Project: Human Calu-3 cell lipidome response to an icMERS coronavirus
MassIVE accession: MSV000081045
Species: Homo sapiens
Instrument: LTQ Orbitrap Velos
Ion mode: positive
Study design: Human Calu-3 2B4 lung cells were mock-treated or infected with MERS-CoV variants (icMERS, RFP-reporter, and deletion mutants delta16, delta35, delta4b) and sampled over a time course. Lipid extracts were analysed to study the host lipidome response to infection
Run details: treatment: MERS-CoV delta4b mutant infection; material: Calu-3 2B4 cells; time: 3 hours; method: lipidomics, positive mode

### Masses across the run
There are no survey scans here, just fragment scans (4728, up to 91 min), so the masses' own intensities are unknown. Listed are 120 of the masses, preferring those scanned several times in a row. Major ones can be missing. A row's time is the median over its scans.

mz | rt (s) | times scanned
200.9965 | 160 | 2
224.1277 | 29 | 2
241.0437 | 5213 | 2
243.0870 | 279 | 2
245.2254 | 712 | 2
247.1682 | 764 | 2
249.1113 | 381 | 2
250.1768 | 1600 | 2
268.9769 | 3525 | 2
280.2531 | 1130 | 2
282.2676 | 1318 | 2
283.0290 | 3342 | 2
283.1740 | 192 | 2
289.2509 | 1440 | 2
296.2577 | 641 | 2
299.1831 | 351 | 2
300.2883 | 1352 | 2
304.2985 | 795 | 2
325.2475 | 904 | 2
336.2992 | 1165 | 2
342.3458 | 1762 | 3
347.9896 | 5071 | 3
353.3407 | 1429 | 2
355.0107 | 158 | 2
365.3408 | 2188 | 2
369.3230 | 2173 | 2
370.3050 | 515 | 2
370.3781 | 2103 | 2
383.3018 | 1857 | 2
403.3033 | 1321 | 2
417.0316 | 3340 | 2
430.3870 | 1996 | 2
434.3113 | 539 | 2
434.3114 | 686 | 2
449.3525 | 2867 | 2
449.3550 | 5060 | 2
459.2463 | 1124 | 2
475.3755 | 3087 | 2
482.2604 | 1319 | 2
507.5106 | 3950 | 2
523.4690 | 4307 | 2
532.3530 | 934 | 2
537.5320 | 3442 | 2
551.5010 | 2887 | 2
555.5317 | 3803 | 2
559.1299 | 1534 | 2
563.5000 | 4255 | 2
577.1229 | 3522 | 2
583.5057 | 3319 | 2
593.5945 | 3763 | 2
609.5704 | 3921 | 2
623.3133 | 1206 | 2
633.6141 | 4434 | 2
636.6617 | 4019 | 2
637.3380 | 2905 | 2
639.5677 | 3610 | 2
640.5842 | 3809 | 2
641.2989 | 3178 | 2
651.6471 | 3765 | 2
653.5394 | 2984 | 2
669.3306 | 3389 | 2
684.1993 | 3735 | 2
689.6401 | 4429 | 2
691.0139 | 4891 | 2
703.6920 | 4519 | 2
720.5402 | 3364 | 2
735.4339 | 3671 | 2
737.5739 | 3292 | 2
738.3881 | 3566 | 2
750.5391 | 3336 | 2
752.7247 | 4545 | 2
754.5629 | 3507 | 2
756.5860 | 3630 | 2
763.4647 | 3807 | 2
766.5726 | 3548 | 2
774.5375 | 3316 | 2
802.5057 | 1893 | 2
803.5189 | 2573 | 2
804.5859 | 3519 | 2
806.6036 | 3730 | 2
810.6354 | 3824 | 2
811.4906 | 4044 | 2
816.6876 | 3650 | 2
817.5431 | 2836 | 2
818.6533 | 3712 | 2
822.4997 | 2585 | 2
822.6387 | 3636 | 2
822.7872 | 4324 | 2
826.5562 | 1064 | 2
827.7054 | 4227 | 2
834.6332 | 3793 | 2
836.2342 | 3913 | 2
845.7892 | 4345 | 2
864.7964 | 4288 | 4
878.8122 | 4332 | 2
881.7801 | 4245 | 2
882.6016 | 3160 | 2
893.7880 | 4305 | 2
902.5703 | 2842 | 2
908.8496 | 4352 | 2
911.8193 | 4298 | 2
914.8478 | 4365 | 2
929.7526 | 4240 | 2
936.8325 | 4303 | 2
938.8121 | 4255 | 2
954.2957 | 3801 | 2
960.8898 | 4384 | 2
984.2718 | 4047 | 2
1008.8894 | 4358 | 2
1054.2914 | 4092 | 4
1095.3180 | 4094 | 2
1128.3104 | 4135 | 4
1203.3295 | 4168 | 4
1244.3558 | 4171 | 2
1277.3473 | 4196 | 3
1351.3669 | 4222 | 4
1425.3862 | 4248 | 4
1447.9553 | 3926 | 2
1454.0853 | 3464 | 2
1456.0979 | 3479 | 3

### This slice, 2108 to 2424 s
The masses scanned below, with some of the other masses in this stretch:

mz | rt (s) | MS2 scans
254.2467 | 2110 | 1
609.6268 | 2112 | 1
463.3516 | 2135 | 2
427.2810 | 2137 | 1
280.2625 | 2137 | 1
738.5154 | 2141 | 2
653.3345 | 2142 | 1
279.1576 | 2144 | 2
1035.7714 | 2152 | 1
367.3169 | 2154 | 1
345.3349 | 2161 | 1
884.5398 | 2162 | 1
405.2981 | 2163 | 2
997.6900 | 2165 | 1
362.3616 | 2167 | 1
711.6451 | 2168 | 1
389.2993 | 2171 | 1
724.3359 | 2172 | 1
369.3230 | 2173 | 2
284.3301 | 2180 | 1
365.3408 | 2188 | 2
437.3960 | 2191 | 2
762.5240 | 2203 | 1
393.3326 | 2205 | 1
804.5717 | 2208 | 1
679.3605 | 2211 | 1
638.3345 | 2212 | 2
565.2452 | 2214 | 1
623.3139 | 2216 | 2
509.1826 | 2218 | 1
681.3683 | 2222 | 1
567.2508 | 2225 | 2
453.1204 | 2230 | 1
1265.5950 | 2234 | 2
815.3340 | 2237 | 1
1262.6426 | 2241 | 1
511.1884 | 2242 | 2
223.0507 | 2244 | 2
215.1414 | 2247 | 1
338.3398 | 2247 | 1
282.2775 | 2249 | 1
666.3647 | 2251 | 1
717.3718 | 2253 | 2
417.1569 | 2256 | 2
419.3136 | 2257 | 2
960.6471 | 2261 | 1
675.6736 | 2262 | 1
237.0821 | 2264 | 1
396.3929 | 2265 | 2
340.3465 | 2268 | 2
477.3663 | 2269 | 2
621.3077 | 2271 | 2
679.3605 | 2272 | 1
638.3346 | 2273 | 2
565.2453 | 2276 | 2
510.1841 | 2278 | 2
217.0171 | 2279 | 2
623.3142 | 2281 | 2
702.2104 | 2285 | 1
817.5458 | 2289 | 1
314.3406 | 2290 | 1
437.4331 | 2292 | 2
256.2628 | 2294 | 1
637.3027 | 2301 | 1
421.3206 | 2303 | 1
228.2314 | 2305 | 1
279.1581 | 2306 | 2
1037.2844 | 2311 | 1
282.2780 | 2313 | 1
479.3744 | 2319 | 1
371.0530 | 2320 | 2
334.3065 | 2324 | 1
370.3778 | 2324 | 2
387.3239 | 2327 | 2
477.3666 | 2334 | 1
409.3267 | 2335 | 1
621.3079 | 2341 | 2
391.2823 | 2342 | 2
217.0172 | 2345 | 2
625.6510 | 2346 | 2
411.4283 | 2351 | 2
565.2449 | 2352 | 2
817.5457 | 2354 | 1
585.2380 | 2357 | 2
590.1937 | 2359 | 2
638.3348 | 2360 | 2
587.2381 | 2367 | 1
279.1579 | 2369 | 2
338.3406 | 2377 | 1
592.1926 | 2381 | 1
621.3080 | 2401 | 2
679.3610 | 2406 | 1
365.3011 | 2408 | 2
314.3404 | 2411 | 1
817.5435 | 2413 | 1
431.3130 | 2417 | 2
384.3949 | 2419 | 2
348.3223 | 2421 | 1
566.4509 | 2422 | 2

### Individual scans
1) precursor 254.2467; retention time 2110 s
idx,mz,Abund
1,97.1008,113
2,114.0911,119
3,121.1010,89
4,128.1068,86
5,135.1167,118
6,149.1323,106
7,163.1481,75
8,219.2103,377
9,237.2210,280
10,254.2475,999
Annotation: C16H32NO+; most likely C16H31NO as [M+H]+. No structure assigned. Class: Fatty Acyls.
Fragment ions: 254.2475: precursor | 237.2210: C16H29O+ loss of NH3 | 219.2103: C16H27+ loss of H2O + NH3 | 135.1167: C10H15+ | 128.1068: C7H14NO+ | 121.1010: C9H13+ | 114.0911: C6H12NO+ | 97.1008: C7H13+

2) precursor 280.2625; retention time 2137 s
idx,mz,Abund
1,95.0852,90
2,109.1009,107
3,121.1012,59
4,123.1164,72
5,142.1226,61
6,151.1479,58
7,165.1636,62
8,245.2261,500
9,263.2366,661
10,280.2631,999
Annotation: The ion is C18H34NO+. Class: Fatty Acyls.
Fragment ions: 280.2631: precursor | 263.2366: C18H31O+ loss of NH3 | 245.2261: C18H29+ loss of H2O + NH3 | 165.1636: C12H21+ | 151.1479: C11H19+ | 142.1226: C8H16NO+ | 123.1164: C9H15+ | 121.1012: C9H13+ | 109.1009: C8H13+ | 95.0852: C7H11+

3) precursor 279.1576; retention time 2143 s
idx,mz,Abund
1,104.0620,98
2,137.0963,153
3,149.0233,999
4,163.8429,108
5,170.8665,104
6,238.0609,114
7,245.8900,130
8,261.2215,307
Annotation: C16H23O4+; most likely C16H22O4 as [M+H]+. No structure assigned. Class: Benzene and substituted derivatives.
Fragment ions: 149.0233: C8H5O3+ | 137.0963: C9H13O+

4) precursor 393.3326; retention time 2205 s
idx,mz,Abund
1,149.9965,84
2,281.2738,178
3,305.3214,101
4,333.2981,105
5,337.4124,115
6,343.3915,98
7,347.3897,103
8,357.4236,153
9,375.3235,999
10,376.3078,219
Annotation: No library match. No formula scored well. Mass differences fit NH3 to 376.3078, H2O to 375.3235.

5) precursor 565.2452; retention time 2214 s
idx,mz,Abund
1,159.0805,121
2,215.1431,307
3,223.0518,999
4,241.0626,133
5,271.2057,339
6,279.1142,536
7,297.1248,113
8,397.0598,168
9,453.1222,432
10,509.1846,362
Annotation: Best ion formula, uncertain: C29H43O7P2+.
Fragment ions: 509.1846: C25H35O7P2+ loss of C4H8 | 453.1222: C21H27O7P2+ | 397.0598: C17H19O7P2+ | 297.1248: C15H22O4P+ | 279.1142: C15H20O3P+ | 271.2057: C19H27O+ | 241.0626: C11H14O4P+ | 223.0518: C11H12O3P+ | 215.1431: C15H19O+ | 159.0805: C11H11O+

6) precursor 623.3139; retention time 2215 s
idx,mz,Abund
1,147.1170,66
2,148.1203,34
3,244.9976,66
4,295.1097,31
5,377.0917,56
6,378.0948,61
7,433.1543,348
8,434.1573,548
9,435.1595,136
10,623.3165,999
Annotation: Best ion formula, uncertain: C33H51O7P2+. The selected precursor is its M+2 isotope peak.

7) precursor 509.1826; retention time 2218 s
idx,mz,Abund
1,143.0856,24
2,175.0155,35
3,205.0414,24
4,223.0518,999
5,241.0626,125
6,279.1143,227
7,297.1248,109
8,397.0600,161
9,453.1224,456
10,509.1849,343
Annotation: Reads as metal adduct ion.

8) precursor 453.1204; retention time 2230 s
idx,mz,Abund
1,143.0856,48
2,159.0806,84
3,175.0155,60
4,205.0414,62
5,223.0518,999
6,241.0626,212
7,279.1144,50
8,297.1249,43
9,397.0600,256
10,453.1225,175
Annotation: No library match. Ranked ion formulas (unconfirmed): C21H27O7P2+ 0.32. Mass differences fit C4H8 to 397.0600.

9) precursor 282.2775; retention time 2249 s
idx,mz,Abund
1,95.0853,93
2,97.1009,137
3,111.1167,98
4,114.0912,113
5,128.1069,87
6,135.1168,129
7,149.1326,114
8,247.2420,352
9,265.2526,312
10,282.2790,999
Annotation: Tentatively the lipid FA 18:1 amide (C18H35NO, [M+H]+).
Fragment ions: 282.2790: precursor | 265.2526: C18H33O+ loss of NH3 | 247.2420: C18H31+ loss of H2O + NH3 | 149.1326: C11H17+ | 135.1168: C10H15+ | 128.1069: C7H14NO+ | 114.0912: C6H12NO+ | 111.1167: C8H15+ | 97.1009: C7H13+ | 95.0853: C7H11+

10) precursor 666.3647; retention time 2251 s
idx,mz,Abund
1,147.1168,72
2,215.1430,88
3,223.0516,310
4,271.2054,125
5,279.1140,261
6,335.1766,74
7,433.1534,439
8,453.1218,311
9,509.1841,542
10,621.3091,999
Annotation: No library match. Ranked ion formulas (unconfirmed): C35H58NO7P2+ 0.33. Mass differences fit C2H7N to 621.3091. By mass alone: 147.1168 C11H15+.

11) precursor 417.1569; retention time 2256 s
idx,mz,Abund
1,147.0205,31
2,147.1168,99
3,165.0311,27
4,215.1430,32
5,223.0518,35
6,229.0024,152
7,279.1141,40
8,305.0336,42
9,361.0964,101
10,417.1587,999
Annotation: C19H31O6P2+; most likely C19H30O6P2 as [M+H]+. No structure assigned.
Structure candidates for C19H30O6P2 [M+H]+, most likely first: CC(C)(C)c1ccc(OP2OCC3(COP(O)OC3)CO2)c(C(C)(C)C)c1 (0.56) | something else (0.44)
Fragment ions: 417.1587: precursor | 361.0964: C15H23O6P2+ loss of C4H8 | 305.0336: C11H15O6P2+ | 279.1141: C15H20O3P+ | 229.0024: C5H11O6P2+ | 223.0518: C11H12O3P+ | 215.1430: C15H19O+ | 147.1168: C11H15+ | 147.0205: C5H8O3P+

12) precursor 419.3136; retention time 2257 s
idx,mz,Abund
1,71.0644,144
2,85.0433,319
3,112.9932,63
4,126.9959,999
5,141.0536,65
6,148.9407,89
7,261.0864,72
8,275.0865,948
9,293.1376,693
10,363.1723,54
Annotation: The ion is C26H43O4+. This scan alone may not settle the call. Much of the strong signal is not assigned to this ion.

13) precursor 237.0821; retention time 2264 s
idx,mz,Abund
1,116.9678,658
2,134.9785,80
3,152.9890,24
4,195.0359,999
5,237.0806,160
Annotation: Reads as inorganic or metal-containing ion.

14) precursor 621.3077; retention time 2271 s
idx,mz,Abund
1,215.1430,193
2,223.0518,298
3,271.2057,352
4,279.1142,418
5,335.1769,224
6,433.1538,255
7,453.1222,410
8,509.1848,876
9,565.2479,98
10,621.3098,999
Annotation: C33H51O7P2+; most likely C33H50O7P2 as [M+H]+. No structure assigned. Class: Benzene and substituted derivatives.
Fragment ions: 621.3098: precursor | 565.2479: C29H43O7P2+ loss of C4H8 | 509.1848: C25H35O7P2+ | 453.1222: C21H27O7P2+ | 433.1538: C19H31O7P2+ | 335.1769: C19H28O3P+ | 279.1142: C15H20O3P+ | 271.2057: C19H27O+ | 223.0518: C11H12O3P+ | 215.1430: C15H19O+

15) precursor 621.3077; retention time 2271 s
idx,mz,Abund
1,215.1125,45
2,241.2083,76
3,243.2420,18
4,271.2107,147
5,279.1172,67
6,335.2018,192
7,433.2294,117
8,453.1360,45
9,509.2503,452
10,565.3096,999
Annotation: The ion is C33H51O7P2+. This scan alone may not settle the call. Much of the strong signal is not assigned to this ion.

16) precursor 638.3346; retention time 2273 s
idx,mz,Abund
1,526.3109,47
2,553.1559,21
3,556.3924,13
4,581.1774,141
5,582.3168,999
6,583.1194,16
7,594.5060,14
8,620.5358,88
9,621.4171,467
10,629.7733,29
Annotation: Best ion formula, uncertain: C33H54NO7P2+. Another ion of the same compound would help confirm this. Much of the strong signal is not assigned to this ion.

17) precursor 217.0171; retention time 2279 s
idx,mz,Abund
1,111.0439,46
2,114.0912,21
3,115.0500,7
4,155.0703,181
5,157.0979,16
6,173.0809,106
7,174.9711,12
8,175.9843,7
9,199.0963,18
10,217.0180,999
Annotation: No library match. No formula scored well. By mass alone: 111.0439 C6H7O2+.

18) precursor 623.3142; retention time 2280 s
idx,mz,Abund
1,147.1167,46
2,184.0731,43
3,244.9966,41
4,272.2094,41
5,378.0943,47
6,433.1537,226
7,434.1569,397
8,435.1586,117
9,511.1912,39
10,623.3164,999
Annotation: Best ion formula, uncertain: C33H51O7P2+. The selected precursor is its M+2 isotope peak.

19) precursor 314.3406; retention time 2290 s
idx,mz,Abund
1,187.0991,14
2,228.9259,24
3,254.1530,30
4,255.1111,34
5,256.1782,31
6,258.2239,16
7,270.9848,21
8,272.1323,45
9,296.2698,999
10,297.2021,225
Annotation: Best ion formula, uncertain: C20H44NO+. This scan alone may not settle the call. Much of the strong signal is not assigned to this ion.

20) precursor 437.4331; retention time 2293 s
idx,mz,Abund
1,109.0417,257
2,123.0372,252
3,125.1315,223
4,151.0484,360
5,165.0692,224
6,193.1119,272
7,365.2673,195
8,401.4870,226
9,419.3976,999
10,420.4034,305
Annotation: The ion is C29H57O2+. This scan alone may not settle the call. Much of the strong signal is not assigned to this ion.

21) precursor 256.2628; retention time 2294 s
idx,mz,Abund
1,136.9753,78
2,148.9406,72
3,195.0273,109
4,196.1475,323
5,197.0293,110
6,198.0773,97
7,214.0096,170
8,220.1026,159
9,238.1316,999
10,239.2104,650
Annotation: Best ion formula, uncertain: C16H34NO+. This scan alone may not settle the call. Much of the strong signal is not assigned to this ion.

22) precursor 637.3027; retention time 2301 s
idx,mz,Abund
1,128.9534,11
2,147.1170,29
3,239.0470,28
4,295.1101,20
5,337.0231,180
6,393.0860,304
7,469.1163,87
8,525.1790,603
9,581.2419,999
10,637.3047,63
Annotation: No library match. Ranked ion formulas (unconfirmed): C29H49O15+ 0.77. Top candidate: [M+H]+ of C29H48O15. Assuming C29H49O15+: fragment formulas: 581.2419 C25H41O15+, 525.1790 C21H33O15+, 469.1163 C17H25O15+, 393.0860 C11H21O15+. Mass differences fit C4H8 to 581.2419.

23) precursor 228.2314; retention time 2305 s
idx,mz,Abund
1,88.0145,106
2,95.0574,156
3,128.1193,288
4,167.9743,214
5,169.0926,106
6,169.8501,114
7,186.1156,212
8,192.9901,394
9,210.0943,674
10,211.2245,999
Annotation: Best ion formula, uncertain: C14H30NO+. This scan alone may not settle the call. Much of the strong signal is not assigned to this ion.

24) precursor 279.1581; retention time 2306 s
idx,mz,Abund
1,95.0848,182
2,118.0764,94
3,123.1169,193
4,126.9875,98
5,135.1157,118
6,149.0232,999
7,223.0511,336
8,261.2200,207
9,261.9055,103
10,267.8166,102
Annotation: C16H23O4+; most likely C16H22O4 as [M+H]+. No structure assigned. Class: Benzene and substituted derivatives.
Structure candidates for C16H22O4 [M+H]+, most likely first: Dibutyl phthalate, CCCCOC(=O)c1ccccc1C(=O)OCCCC (0.30) | Diisobutyl phthalate, CC(C)COC(=O)c1ccccc1C(=O)OCC(C)C (0.04) | something else (0.66)
Fragment ions: 149.0232: C8H5O3+ | 135.1157: C10H15+ | 123.1169: C9H15+ | 95.0848: C7H11+

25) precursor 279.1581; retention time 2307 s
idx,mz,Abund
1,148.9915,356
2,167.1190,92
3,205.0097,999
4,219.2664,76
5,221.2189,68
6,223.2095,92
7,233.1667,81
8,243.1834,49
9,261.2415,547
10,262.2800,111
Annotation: The ion is C16H23O4+. This scan alone may not settle the call. Much of the strong signal is not assigned to this ion.

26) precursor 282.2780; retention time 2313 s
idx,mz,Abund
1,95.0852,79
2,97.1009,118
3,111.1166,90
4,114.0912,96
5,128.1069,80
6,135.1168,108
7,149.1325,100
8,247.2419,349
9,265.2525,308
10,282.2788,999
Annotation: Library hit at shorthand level: FA 18:1 amide | C18H35NO | [M+H]+. Double-bond position and branching are not determined. Class: fatty acid amide.
Fragment ions: 282.2788: precursor | 265.2525: C18H33O+ loss of NH3 | 247.2419: C18H31+ loss of H2O + NH3 | 149.1325: C11H17+ | 135.1168: C10H15+ | 128.1069: C7H14NO+ | 114.0912: C6H12NO+ | 111.1166: C8H15+ | 97.1009: C7H13+ | 95.0852: C7H11+

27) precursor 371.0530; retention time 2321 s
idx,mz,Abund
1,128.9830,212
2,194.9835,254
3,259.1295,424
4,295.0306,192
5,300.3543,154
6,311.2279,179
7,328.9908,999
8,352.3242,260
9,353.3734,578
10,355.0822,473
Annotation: Reads as metal adduct ion. This scan alone may not settle the call.

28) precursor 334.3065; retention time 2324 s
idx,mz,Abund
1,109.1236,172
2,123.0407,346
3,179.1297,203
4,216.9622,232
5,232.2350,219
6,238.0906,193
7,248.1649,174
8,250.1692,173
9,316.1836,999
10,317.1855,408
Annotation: Best ion formula, uncertain: C20H41NNaO+. Another ion of the same compound would help confirm this.

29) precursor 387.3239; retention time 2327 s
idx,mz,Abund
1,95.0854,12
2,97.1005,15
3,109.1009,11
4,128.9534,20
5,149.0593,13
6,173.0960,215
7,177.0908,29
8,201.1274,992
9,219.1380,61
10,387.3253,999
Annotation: Best ion formula, uncertain: C26H43O2+.
Fragment ions: 387.3253: precursor | 219.1380: C14H19O2+ | 201.1274: C14H17O+ | 173.0960: C12H13O+

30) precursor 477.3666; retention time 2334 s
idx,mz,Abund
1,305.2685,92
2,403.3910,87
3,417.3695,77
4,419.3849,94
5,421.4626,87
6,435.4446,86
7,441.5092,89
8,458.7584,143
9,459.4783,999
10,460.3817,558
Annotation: Best ion formula, uncertain: C28H49N2O4+. This scan alone may not settle the call. Much of the strong signal is not assigned to this ion.

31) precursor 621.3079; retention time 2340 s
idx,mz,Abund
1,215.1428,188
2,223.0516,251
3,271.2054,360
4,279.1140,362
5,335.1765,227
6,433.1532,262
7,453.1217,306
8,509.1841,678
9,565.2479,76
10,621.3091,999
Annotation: C33H51O7P2+; most likely C33H50O7P2 as [M+H]+. No structure assigned. Class: Benzene and substituted derivatives.
Fragment ions: 621.3091: precursor | 565.2479: C29H43O7P2+ loss of C4H8 | 509.1841: C25H35O7P2+ | 453.1217: C21H27O7P2+ | 433.1532: C19H31O7P2+ | 335.1765: C19H28O3P+ | 279.1140: C15H20O3P+ | 271.2054: C19H27O+ | 223.0516: C11H12O3P+ | 215.1428: C15H19O+

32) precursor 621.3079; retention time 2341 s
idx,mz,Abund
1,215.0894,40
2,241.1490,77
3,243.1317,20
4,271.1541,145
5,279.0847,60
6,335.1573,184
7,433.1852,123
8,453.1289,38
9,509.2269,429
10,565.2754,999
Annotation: The ion is C33H51O7P2+. This scan alone may not settle the call. Much of the strong signal is not assigned to this ion.

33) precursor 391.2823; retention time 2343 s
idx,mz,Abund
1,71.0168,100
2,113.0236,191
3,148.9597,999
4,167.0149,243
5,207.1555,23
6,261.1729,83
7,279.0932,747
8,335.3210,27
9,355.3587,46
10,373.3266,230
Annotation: Best ion formula, uncertain: C24H39O4+. Much of the strong signal is not assigned to this ion.

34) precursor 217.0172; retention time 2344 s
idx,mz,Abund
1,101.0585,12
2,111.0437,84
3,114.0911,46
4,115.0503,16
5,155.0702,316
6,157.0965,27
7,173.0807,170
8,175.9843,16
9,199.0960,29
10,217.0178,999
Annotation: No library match. No formula scored well.

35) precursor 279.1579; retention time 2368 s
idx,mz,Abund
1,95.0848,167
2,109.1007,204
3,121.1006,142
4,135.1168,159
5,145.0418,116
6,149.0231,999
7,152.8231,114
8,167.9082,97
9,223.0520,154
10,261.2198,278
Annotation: C16H23O4+; most likely C16H22O4 as [M+H]+. No structure assigned. Class: Benzene and substituted derivatives.
Fragment ions: 149.0231: C8H5O3+ | 135.1168: C10H15+ | 121.1006: C9H13+ | 109.1007: C8H13+ | 95.0848: C7H11+

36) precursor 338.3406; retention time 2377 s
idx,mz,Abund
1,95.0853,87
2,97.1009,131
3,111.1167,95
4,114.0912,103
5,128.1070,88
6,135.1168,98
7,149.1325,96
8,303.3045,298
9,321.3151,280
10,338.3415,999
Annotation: FA 22:1 amide, C22H43NO, [M+H]+ (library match). Compound class: fatty acid amide.
Fragment ions: 338.3415: precursor | 321.3151: C22H41O+ loss of NH3 | 303.3045: C22H39+ loss of H2O + NH3 | 149.1325: C11H17+ | 135.1168: C10H15+ | 128.1070: C7H14NO+ | 114.0912: C6H12NO+ | 111.1167: C8H15+ | 97.1009: C7H13+

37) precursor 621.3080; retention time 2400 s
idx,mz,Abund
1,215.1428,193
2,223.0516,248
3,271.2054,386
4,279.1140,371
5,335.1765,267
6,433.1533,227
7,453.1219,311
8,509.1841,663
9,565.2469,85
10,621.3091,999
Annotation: C33H51O7P2+; most likely C33H50O7P2 as [M+H]+. No structure assigned. Class: Benzene and substituted derivatives.
Fragment ions: 621.3091: precursor | 565.2469: C29H43O7P2+ loss of C4H8 | 509.1841: C25H35O7P2+ | 453.1219: C21H27O7P2+ | 433.1533: C19H31O7P2+ | 335.1765: C19H28O3P+ | 279.1140: C15H20O3P+ | 271.2054: C19H27O+ | 223.0516: C11H12O3P+ | 215.1428: C15H19O+

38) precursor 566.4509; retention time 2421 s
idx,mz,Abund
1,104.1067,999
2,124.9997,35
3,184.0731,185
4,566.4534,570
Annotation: The ion is C30H65NO6P+. Class: Glycerophospholipids.
Fragment ions: 566.4534: precursor | 184.0731: C5H15NO4P+ | 104.1067: C5H14NO+

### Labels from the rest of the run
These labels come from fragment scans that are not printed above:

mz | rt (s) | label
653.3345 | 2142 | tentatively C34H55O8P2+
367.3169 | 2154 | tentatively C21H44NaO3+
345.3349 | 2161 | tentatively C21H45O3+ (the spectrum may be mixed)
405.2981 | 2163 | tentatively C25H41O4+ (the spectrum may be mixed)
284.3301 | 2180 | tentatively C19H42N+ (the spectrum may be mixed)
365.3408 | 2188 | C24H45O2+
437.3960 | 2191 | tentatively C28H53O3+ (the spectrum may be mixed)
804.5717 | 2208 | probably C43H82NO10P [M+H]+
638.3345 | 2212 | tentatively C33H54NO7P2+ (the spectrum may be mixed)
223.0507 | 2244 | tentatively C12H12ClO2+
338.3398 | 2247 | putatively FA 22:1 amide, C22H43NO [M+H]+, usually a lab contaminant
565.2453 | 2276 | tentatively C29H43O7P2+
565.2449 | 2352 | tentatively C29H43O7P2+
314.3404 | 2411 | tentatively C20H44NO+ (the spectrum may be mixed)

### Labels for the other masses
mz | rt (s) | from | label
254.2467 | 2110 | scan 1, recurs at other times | probably C16H31NO [M+H]+ (perhaps background, or a peak's tail)
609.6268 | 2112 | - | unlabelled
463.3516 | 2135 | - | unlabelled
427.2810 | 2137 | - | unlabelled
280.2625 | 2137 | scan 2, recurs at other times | C18H34NO+ (perhaps background, or a peak's tail)
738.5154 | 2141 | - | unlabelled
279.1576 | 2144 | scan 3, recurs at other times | probably C16H22O4 [M+H]+ (perhaps background, or a peak's tail)
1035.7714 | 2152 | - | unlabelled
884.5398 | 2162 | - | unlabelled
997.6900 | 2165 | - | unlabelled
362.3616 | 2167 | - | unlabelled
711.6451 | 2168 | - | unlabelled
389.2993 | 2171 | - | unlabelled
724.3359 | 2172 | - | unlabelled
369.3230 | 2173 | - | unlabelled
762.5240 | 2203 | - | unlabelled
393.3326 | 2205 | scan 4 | unlabelled
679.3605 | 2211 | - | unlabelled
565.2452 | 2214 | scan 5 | tentatively C29H43O7P2+
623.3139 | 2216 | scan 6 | perhaps an isotope peak of C33H51O7P2+
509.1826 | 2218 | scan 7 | probably a metal adduct ion
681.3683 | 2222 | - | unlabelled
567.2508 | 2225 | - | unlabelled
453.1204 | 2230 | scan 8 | unlabelled
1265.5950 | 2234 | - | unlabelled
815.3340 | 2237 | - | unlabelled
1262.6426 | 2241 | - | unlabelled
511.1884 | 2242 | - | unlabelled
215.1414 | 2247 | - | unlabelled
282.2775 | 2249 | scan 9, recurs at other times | tentatively FA 18:1 amide, C18H35NO [M+H]+, usually a lab contaminant (perhaps background, or a peak's tail)
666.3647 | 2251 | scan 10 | unlabelled
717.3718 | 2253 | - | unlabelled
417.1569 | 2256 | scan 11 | probably C19H30O6P2 [M+H]+
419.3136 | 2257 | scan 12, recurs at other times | probably C26H43O4+ (the spectrum may be mixed) (perhaps background, or a peak's tail)
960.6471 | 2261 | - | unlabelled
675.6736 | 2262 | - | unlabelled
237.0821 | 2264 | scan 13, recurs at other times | probably an inorganic or metal-containing ion (perhaps background, or a peak's tail)
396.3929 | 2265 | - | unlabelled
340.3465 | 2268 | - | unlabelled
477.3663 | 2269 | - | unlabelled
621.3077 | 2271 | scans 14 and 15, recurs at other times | probably C33H50O7P2 [M+H]+ (perhaps background, or a peak's tail)
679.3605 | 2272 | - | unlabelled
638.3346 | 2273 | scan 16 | tentatively C33H54NO7P2+ (the spectrum may be mixed)
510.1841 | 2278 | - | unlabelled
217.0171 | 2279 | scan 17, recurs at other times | unlabelled (perhaps background, or a peak's tail)
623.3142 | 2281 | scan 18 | perhaps an isotope peak of C33H51O7P2+
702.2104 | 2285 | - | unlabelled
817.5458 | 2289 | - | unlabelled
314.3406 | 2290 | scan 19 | tentatively C20H44NO+ (the spectrum may be mixed)
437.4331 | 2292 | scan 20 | probably C29H57O2+ (the spectrum may be mixed)
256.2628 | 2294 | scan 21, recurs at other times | tentatively C16H34NO+ (the spectrum may be mixed) (perhaps background, or a peak's tail)
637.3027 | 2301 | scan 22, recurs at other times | unlabelled (perhaps background, or a peak's tail)
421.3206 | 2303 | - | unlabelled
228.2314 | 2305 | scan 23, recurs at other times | tentatively C14H30NO+ (the spectrum may be mixed) (perhaps background, or a peak's tail)
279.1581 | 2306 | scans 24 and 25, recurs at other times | probably C16H22O4 [M+H]+ (perhaps background, or a peak's tail)
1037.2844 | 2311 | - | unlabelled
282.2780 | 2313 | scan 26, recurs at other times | putatively FA 18:1 amide, C18H35NO [M+H]+, usually a lab contaminant (perhaps background, or a peak's tail)
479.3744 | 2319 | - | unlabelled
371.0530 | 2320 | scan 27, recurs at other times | probably a metal adduct ion (perhaps background, or a peak's tail)
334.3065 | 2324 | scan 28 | tentatively C20H41NNaO+
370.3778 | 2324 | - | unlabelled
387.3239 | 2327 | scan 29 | tentatively C26H43O2+
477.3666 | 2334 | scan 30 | tentatively C28H49N2O4+ (the spectrum may be mixed)
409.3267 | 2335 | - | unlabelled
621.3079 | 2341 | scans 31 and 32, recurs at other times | probably C33H50O7P2 [M+H]+ (perhaps background, or a peak's tail)
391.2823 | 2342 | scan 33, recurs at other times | tentatively C24H39O4+ (the spectrum may be mixed) (perhaps background, or a peak's tail)
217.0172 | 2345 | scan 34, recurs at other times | unlabelled (perhaps background, or a peak's tail)
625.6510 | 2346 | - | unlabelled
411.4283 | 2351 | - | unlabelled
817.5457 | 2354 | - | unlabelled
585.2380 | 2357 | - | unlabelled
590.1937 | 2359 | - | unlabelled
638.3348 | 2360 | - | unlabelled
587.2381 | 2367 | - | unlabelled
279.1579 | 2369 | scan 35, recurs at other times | probably C16H22O4 [M+H]+ (perhaps background, or a peak's tail)
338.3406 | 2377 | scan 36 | putatively FA 22:1 amide, C22H43NO [M+H]+, usually a lab contaminant
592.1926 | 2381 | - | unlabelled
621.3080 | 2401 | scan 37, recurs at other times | probably C33H50O7P2 [M+H]+ (perhaps background, or a peak's tail)
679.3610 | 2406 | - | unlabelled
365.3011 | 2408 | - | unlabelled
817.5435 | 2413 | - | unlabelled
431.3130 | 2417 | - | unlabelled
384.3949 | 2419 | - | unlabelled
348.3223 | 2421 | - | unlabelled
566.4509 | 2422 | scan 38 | C30H65NO6P+